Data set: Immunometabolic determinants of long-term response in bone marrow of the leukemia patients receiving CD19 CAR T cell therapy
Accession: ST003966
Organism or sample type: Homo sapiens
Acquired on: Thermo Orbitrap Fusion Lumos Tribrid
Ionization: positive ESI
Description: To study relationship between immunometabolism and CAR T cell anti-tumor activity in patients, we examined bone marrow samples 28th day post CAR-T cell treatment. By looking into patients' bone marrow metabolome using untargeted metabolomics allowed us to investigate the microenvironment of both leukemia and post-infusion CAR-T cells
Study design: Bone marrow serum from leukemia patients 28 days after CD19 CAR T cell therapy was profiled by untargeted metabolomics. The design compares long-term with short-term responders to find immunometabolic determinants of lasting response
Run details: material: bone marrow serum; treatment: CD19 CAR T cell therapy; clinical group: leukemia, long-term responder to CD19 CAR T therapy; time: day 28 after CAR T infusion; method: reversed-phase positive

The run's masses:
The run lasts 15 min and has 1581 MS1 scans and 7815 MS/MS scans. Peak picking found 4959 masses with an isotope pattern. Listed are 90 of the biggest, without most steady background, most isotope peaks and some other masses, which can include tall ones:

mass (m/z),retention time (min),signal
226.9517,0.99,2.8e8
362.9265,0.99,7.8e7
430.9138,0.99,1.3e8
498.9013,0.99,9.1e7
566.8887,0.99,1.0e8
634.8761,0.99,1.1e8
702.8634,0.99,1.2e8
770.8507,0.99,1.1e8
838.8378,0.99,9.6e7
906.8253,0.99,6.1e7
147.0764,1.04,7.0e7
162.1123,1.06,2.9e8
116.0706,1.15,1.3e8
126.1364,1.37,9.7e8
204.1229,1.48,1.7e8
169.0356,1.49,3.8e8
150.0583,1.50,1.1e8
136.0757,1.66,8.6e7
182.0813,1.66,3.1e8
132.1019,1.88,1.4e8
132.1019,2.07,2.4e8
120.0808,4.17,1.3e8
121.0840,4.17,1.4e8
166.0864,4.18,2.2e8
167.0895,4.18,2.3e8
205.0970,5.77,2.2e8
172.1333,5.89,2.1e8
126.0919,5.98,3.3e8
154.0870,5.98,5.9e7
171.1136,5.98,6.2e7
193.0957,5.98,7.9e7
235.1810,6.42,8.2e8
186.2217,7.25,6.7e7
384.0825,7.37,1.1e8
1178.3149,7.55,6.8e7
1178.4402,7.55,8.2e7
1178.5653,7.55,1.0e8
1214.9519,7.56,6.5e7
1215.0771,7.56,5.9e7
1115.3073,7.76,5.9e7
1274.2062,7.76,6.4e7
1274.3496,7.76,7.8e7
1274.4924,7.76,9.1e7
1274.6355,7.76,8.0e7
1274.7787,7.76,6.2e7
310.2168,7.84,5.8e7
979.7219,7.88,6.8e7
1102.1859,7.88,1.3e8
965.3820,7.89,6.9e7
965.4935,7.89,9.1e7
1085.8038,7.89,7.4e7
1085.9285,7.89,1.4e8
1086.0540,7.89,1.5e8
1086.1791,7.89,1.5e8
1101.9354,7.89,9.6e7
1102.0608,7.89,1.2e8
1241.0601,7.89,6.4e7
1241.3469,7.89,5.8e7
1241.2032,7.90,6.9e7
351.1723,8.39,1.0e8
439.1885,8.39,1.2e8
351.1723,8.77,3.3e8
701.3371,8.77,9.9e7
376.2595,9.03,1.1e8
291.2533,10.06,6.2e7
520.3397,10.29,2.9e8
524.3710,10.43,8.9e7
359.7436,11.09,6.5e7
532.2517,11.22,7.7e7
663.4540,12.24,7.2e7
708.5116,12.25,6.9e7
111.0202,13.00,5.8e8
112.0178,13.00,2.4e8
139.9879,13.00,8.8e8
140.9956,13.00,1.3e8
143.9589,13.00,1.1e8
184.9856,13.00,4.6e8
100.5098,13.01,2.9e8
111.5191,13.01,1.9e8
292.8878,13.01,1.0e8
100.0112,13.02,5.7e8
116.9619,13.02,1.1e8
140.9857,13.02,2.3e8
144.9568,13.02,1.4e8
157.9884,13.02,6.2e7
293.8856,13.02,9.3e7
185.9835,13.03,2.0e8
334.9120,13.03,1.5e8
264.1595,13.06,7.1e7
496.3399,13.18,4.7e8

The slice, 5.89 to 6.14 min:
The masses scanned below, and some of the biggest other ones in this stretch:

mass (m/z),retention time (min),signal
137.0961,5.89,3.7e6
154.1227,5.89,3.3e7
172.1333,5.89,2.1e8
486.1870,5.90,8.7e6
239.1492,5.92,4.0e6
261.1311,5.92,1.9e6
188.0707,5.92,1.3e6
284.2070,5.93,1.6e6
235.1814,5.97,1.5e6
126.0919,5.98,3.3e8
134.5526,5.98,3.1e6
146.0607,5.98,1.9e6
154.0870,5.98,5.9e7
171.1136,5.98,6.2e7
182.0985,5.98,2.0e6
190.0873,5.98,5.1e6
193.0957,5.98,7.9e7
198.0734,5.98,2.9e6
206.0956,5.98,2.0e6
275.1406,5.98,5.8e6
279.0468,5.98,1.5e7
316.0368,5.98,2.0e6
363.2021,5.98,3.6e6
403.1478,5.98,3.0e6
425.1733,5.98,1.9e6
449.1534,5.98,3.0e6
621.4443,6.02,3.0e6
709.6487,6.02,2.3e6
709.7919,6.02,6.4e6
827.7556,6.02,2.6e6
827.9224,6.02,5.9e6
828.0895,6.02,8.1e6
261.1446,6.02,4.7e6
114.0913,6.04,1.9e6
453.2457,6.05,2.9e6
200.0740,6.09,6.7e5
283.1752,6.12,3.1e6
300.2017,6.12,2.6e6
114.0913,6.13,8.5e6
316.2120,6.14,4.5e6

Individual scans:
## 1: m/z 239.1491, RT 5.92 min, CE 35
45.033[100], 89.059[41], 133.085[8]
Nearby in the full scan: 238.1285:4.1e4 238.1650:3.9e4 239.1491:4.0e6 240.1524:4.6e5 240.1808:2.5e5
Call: Likely pentaethylene glycol, OCCOCCOCCOCCOCCO or a close isomer (C10H22O6, [M+H]+). (p = 0.80). Class: Organooxygen compounds.
Structure candidates for C10H22O6 [M+H]+, most likely first: pentaethylene glycol, OCCOCCOCCOCCOCCO (0.33); none of these (0.67)
Peak formulas, by exact mass: 133.085: C6H13O3+; 89.059: C4H9O2+; 45.033: C2H5O+

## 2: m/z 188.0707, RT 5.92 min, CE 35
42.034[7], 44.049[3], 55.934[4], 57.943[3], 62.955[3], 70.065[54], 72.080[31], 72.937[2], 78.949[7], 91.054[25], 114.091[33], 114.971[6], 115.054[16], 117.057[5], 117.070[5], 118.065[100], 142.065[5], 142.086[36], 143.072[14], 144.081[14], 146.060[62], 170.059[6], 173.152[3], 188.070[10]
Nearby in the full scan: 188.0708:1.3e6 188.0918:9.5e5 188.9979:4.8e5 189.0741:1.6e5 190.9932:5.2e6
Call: The ion is C11H10NO2+. (p = 1.00). Class: Indoles and derivatives.
Peak formulas, by exact mass: 188.070: precursor; 170.059: C11H8NO+ (loss of H2O); 146.060: C9H8NO+ (loss of C2H2O); 144.081: C10H10N+ (loss of CO2); 143.072: C10H9N+•; 142.065: C10H8N+ (loss of CH2O2); 118.065: C8H8N+ (loss of C3H2O2); 117.070: C9H9+ (loss of C2HNO2); 115.054: C9H7+ (loss of C2H3NO2); 91.054: C7H7+ (loss of C4H3NO2); 42.034: C2H4N+

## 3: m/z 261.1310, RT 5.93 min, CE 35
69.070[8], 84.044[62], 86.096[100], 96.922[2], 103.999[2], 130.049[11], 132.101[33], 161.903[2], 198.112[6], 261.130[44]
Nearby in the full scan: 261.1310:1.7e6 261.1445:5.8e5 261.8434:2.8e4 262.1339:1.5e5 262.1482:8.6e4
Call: Comes out with scan 1, and the two masses fit one molecule, C10H22O6, as [M+H]+ there and [M+Na]+ here. Without that clue: Low-mass fragments fit 132.101 C6H14NO2+, 86.096 C5H12N+, 84.044 C4H6NO+, 69.070 C5H9+. Often a marker: 86.096 (leucine or isoleucine immonium), 84.044 (glutamate or glutamine fragment); isomers are possible.

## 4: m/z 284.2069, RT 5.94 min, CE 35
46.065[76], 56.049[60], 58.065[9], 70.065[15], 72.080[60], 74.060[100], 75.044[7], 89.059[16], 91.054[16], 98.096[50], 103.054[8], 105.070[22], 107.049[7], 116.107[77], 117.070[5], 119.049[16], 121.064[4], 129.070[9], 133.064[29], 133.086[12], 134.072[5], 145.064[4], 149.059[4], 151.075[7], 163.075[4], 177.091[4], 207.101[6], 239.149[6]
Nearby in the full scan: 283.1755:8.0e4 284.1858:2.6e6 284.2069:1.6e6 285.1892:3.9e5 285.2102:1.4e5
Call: Ion formula probably C12H30NO6+. The call may need more than this one scan. (p = 0.58) The spectrum may be mixed.
Peak formulas, by exact mass: 239.149: C10H23O6+ (loss of C2H7N); 151.075: C9H11O2+; 133.086: C6H13O3+; 133.064: C9H9O+; 129.070: C10H9+; 121.064: C8H9O+; 119.049: C8H7O+; 117.070: C9H9+; 107.049: C7H7O+; 105.070: C8H9+; 103.054: C8H7+; 91.054: C7H7+; 89.059: C4H9O2+; 75.044: C3H7O2+

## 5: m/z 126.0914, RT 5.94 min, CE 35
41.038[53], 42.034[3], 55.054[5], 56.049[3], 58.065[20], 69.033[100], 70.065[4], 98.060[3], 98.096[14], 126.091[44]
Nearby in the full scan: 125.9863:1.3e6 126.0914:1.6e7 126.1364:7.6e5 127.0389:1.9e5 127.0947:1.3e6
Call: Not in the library, but it fragments like N-Vinyl-2-pyrrolidone (C=CN1CCCC1=O) offset by +14.0157 = +CH2. Likely C7H11NO, observed as [M+H]+. Reads as one more CH2 (methylated form or homolog).
Peak formulas, by exact mass: 126.091: precursor; 98.096: C6H12N+ (loss of CO); 70.065: C4H8N+ (loss of C3H4O); 69.033: C4H5O+ (loss of C3H7N); 58.065: C3H8N+ (loss of C4H4O); 56.049: C3H6N+ (loss of C4H6O); 55.054: C4H7+ (loss of C3H5NO); 42.034: C2H4N+ (loss of C5H8O); 41.038: C3H5+ (loss of C4H7NO)

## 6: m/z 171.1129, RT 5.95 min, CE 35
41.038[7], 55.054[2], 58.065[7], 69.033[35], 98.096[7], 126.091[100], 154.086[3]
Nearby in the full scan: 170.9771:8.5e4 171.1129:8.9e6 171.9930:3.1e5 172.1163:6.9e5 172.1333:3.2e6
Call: [M+H]+, C8H14N2O2, C(C)C(C(N)=O)N1CCCC1=O, Levetiracetam [level 2].
Peak formulas, by exact mass: 154.086: C8H12NO2+ (loss of NH3); 126.091: C7H12NO+ (loss of CH3NO); 98.096: C6H12N+ (loss of C2H3NO2); 69.033: C4H5O+; 58.065: C3H8N+; 55.054: C4H7+; 41.038: C3H5+

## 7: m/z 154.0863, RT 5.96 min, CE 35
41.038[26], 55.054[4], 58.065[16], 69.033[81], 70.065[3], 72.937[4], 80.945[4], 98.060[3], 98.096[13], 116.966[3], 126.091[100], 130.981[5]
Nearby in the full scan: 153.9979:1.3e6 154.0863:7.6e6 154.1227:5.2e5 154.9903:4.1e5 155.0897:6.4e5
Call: Elutes with scan 6, and the two masses fit one molecule, C8H14N2O2, as [M+H]+ there and [M+H-NH3]+ here. That would make the ion C8H12NO2+.
Peak formulas, by exact mass: 126.091: C7H12NO+ (loss of CO); 98.096: C6H12N+ (loss of C2O2); 69.033: C4H5O+ (loss of C4H7NO); 58.065: C3H8N+ (loss of C5H4O2); 55.054: C4H7+ (loss of C4H5NO2); 41.038: C3H5+

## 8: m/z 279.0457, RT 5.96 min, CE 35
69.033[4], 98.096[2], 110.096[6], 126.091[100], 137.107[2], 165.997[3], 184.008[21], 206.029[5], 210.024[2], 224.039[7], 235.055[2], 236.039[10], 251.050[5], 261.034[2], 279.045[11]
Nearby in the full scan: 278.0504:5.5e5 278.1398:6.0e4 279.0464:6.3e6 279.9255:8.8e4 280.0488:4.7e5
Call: Unassigned.

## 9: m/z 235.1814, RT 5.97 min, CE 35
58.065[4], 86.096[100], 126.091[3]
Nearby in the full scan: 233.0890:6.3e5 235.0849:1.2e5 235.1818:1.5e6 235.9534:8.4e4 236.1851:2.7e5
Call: Likely formula C14H22N2O ([M+H]+, ion C14H23N2O+). (p = 0.99).
Peak formulas, by exact mass: 86.096: C5H12N+; 58.065: C3H8N+

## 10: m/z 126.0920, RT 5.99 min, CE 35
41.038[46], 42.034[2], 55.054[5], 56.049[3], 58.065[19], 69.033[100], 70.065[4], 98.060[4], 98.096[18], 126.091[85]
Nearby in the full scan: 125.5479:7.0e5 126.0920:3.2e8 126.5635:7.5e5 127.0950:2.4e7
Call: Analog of N-Vinyl-2-pyrrolidone (C=CN1CCCC1=O); mass difference +14.0157, +CH2. Ion C7H12NO+, neutral C7H11NO. Likely change: one more CH2 (methylated form or homolog).
Peak formulas, by exact mass: 126.091: precursor; 98.096: C6H12N+ (loss of CO); 70.065: C4H8N+ (loss of C3H4O); 69.033: C4H5O+ (loss of C3H7N); 58.065: C3H8N+ (loss of C4H4O); 56.049: C3H6N+ (loss of C4H6O); 55.054: C4H7+ (loss of C3H5NO); 42.034: C2H4N+ (loss of C5H8O); 41.038: C3H5+ (loss of C4H7NO)

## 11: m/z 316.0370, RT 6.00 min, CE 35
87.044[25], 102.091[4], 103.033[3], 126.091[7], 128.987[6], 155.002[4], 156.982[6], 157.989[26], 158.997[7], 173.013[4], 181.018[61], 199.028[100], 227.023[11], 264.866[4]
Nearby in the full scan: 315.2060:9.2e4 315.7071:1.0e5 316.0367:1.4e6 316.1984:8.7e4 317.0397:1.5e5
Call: Low-mass fragments fit 87.044 C4H7O2+.

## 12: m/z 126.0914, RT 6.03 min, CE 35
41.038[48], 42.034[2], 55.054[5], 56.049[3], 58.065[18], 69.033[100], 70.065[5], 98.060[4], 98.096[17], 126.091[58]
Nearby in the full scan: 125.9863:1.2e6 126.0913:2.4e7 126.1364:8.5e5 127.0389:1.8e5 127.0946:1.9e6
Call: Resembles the [M+H]+ spectrum of N-Vinyl-2-pyrrolidone (C=CN1CCCC1=O, m/z 112.0757); the precursor differs by +CH2. Likely C7H11NO, observed as [M+H]+. Probably one more CH2 (methylated form or homolog); the site is not known.
Peak formulas, by exact mass: 126.091: precursor; 98.096: C6H12N+ (loss of CO); 70.065: C4H8N+ (loss of C3H4O); 69.033: C4H5O+ (loss of C3H7N); 58.065: C3H8N+ (loss of C4H4O); 56.049: C3H6N+ (loss of C4H6O); 55.054: C4H7+ (loss of C3H5NO); 42.034: C2H4N+ (loss of C5H8O); 41.038: C3H5+ (loss of C4H7NO)

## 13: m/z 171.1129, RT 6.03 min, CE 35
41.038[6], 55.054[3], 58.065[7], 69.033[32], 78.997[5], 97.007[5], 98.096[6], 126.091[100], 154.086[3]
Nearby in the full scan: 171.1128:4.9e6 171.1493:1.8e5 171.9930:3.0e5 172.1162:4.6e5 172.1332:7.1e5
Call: [M+H]+, C8H14N2O2, CCC(C(N)=O)N1CCCC1=O, Levetiracetam [level 2]. Belongs to Organic acids and derivatives / Carboxylic acids and derivatives.
Peak formulas, by exact mass: 154.086: C8H12NO2+ (loss of NH3); 126.091: C7H12NO+ (loss of CH3NO); 98.096: C6H12N+ (loss of C2H3NO2); 69.033: C4H5O+; 58.065: C3H8N+; 55.054: C4H7+; 41.038: C3H5+

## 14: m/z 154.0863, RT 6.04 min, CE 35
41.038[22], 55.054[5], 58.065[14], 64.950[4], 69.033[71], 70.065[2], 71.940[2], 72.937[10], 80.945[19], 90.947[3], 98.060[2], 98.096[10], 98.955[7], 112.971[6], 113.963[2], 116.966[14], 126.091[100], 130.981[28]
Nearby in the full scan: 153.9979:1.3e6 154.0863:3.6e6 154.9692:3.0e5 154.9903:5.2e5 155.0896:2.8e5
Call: Comes out with scan 6, and the two masses fit one molecule, C8H14N2O2, as [M+H]+ there and [M+H-NH3]+ here. So this ion is probably C8H12NO2+.
Peak formulas, by exact mass: 126.091: C7H12NO+ (loss of CO); 98.096: C6H12N+ (loss of C2O2); 69.033: C4H5O+ (loss of C4H7NO); 58.065: C3H8N+ (loss of C5H4O2); 55.054: C4H7+ (loss of C4H5NO2); 41.038: C3H5+

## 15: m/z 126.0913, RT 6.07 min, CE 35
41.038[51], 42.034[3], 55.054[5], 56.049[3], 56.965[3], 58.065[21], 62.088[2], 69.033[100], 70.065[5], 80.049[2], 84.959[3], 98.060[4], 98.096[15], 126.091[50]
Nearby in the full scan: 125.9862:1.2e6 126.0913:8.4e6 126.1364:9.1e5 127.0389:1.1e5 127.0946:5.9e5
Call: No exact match. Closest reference: N-Vinyl-2-pyrrolidone, C=CN1CCCC1=O ([M+H]+ 112.0757), shifted by +14.0157 (+CH2). So [M+H]+ of C7H11NO. Most simply one more CH2 (methylated form or homolog), position undetermined.
Peak formulas, by exact mass: 126.091: precursor; 98.096: C6H12N+ (loss of CO); 70.065: C4H8N+ (loss of C3H4O); 69.033: C4H5O+ (loss of C3H7N); 58.065: C3H8N+ (loss of C4H4O); 56.049: C3H6N+ (loss of C4H6O); 55.054: C4H7+ (loss of C3H5NO); 42.034: C2H4N+ (loss of C5H8O); 41.038: C3H5+ (loss of C4H7NO)

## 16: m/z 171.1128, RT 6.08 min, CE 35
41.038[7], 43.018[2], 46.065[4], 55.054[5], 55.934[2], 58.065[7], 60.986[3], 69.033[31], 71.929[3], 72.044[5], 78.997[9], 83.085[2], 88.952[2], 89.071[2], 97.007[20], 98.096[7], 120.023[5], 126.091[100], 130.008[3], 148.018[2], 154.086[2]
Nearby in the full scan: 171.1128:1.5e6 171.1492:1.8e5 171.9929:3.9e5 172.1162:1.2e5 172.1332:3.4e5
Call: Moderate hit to Levetiracetam, CCC(C(N)=O)N1CCCC1=O; C8H14N2O2 as [M+H]+. The formula is firmer than the structure.
Peak formulas, by exact mass: 154.086: C8H12NO2+ (loss of NH3); 126.091: C7H12NO+ (loss of CH3NO); 98.096: C6H12N+ (loss of C2H3NO2); 83.085: C6H11+ (loss of C2H4N2O2); 69.033: C4H5O+; 58.065: C3H8N+; 55.054: C4H7+; 41.038: C3H5+

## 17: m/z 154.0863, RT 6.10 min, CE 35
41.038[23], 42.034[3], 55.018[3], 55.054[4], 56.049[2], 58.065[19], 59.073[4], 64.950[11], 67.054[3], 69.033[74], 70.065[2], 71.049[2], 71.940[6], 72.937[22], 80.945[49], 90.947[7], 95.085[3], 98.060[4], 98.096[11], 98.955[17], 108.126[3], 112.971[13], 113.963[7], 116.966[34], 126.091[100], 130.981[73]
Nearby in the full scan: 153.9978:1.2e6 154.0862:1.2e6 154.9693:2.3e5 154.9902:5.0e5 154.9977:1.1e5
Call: Comes out with scan 6, and together they fit one molecule, C8H14N2O2, as [M+H]+ there and [M+H-NH3]+ here. That would make the ion C8H12NO2+.
Peak formulas, by exact mass: 126.091: C7H12NO+ (loss of CO); 98.096: C6H12N+ (loss of C2O2); 69.033: C4H5O+ (loss of C4H7NO); 58.065: C3H8N+ (loss of C5H4O2); 55.054: C4H7+ (loss of C4H5NO2); 41.038: C3H5+

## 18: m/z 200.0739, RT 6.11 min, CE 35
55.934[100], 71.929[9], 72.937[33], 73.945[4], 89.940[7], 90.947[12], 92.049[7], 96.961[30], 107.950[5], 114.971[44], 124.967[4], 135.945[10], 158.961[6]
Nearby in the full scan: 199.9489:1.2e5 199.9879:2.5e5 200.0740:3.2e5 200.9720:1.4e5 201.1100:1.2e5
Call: Reads as iron adduct ion (FeC8H18NO+). (p = 0.92) The spectrum may be mixed.

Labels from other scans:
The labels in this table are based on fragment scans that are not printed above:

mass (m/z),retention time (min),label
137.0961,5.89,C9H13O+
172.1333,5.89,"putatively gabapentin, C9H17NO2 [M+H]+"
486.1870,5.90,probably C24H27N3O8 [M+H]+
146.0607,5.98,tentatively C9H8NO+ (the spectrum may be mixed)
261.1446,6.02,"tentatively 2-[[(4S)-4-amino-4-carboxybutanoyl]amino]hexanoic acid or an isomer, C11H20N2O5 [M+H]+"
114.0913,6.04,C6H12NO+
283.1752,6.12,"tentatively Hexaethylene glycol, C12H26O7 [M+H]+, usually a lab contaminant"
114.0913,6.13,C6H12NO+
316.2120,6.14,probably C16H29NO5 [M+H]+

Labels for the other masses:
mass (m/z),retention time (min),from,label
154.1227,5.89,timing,probably [M+H-H2O]+ of the molecule that gives 172.1333 (putatively gabapentin)
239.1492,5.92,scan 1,"likely pentaethylene glycol or an isomer, C10H22O6 [M+H]+, usually a lab contaminant"
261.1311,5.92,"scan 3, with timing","probably [M+Na]+ of the molecule that gives 239.1492 (likely pentaethylene glycol or an isomer), usually a lab contaminant"
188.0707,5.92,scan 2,C11H10NO2+
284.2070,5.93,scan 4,tentatively C12H30NO6+ (the spectrum may be mixed)
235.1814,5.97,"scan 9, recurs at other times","probably C14H22N2O [M+H]+ (perhaps background, or a peak's tail)"
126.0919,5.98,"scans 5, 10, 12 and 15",probably C7H11NO [M+H]+
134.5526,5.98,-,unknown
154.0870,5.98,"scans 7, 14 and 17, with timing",probably [M+H-NH3]+ of the molecule that gives 171.1136 (putatively Levetiracetam)
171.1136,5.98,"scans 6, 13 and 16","putatively Levetiracetam, C8H14N2O2 [M+H]+"
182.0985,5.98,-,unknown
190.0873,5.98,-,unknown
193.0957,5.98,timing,probably [M+Na]+ of the molecule that gives 171.1136 (putatively Levetiracetam)
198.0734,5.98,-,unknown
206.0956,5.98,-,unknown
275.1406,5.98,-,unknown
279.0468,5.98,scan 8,unknown
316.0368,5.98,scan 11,unknown
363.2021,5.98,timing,probably [2M+Na]+ of the molecule that gives 171.1136 (putatively Levetiracetam)
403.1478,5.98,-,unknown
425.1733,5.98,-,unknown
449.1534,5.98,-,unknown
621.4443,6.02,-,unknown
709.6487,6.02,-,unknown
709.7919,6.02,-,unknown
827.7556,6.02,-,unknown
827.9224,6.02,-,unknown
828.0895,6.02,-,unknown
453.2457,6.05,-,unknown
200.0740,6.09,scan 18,probably an iron adduct ion
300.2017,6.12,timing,"probably [M+NH4]+ of the molecule that gives 283.1752 (tentatively Hexaethylene glycol), usually a lab contaminant"

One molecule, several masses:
- At 5.89 min, 2 masses probably come from one molecule, putatively gabapentin (C9H17NO2): 172.1333 [M+H]+ and 154.1227 [M+H-H2O]+.
- At 5.92 min, 2 masses probably come from one molecule, likely pentaethylene glycol or an isomer (C10H22O6), usually a lab contaminant: 239.1492 [M+H]+ and 261.1311 [M+Na]+.
- At 5.98 min, 4 masses probably come from one molecule, putatively Levetiracetam (C8H14N2O2): 171.1136 [M+H]+, 193.0957 [M+Na]+, 363.2021 [2M+Na]+ and 154.0870 [M+H-NH3]+.
- At 6.12 min, 2 masses probably come from one molecule, tentatively Hexaethylene glycol (C12H26O7), usually a lab contaminant: 283.1752 [M+H]+ and 300.2017 [M+NH4]+.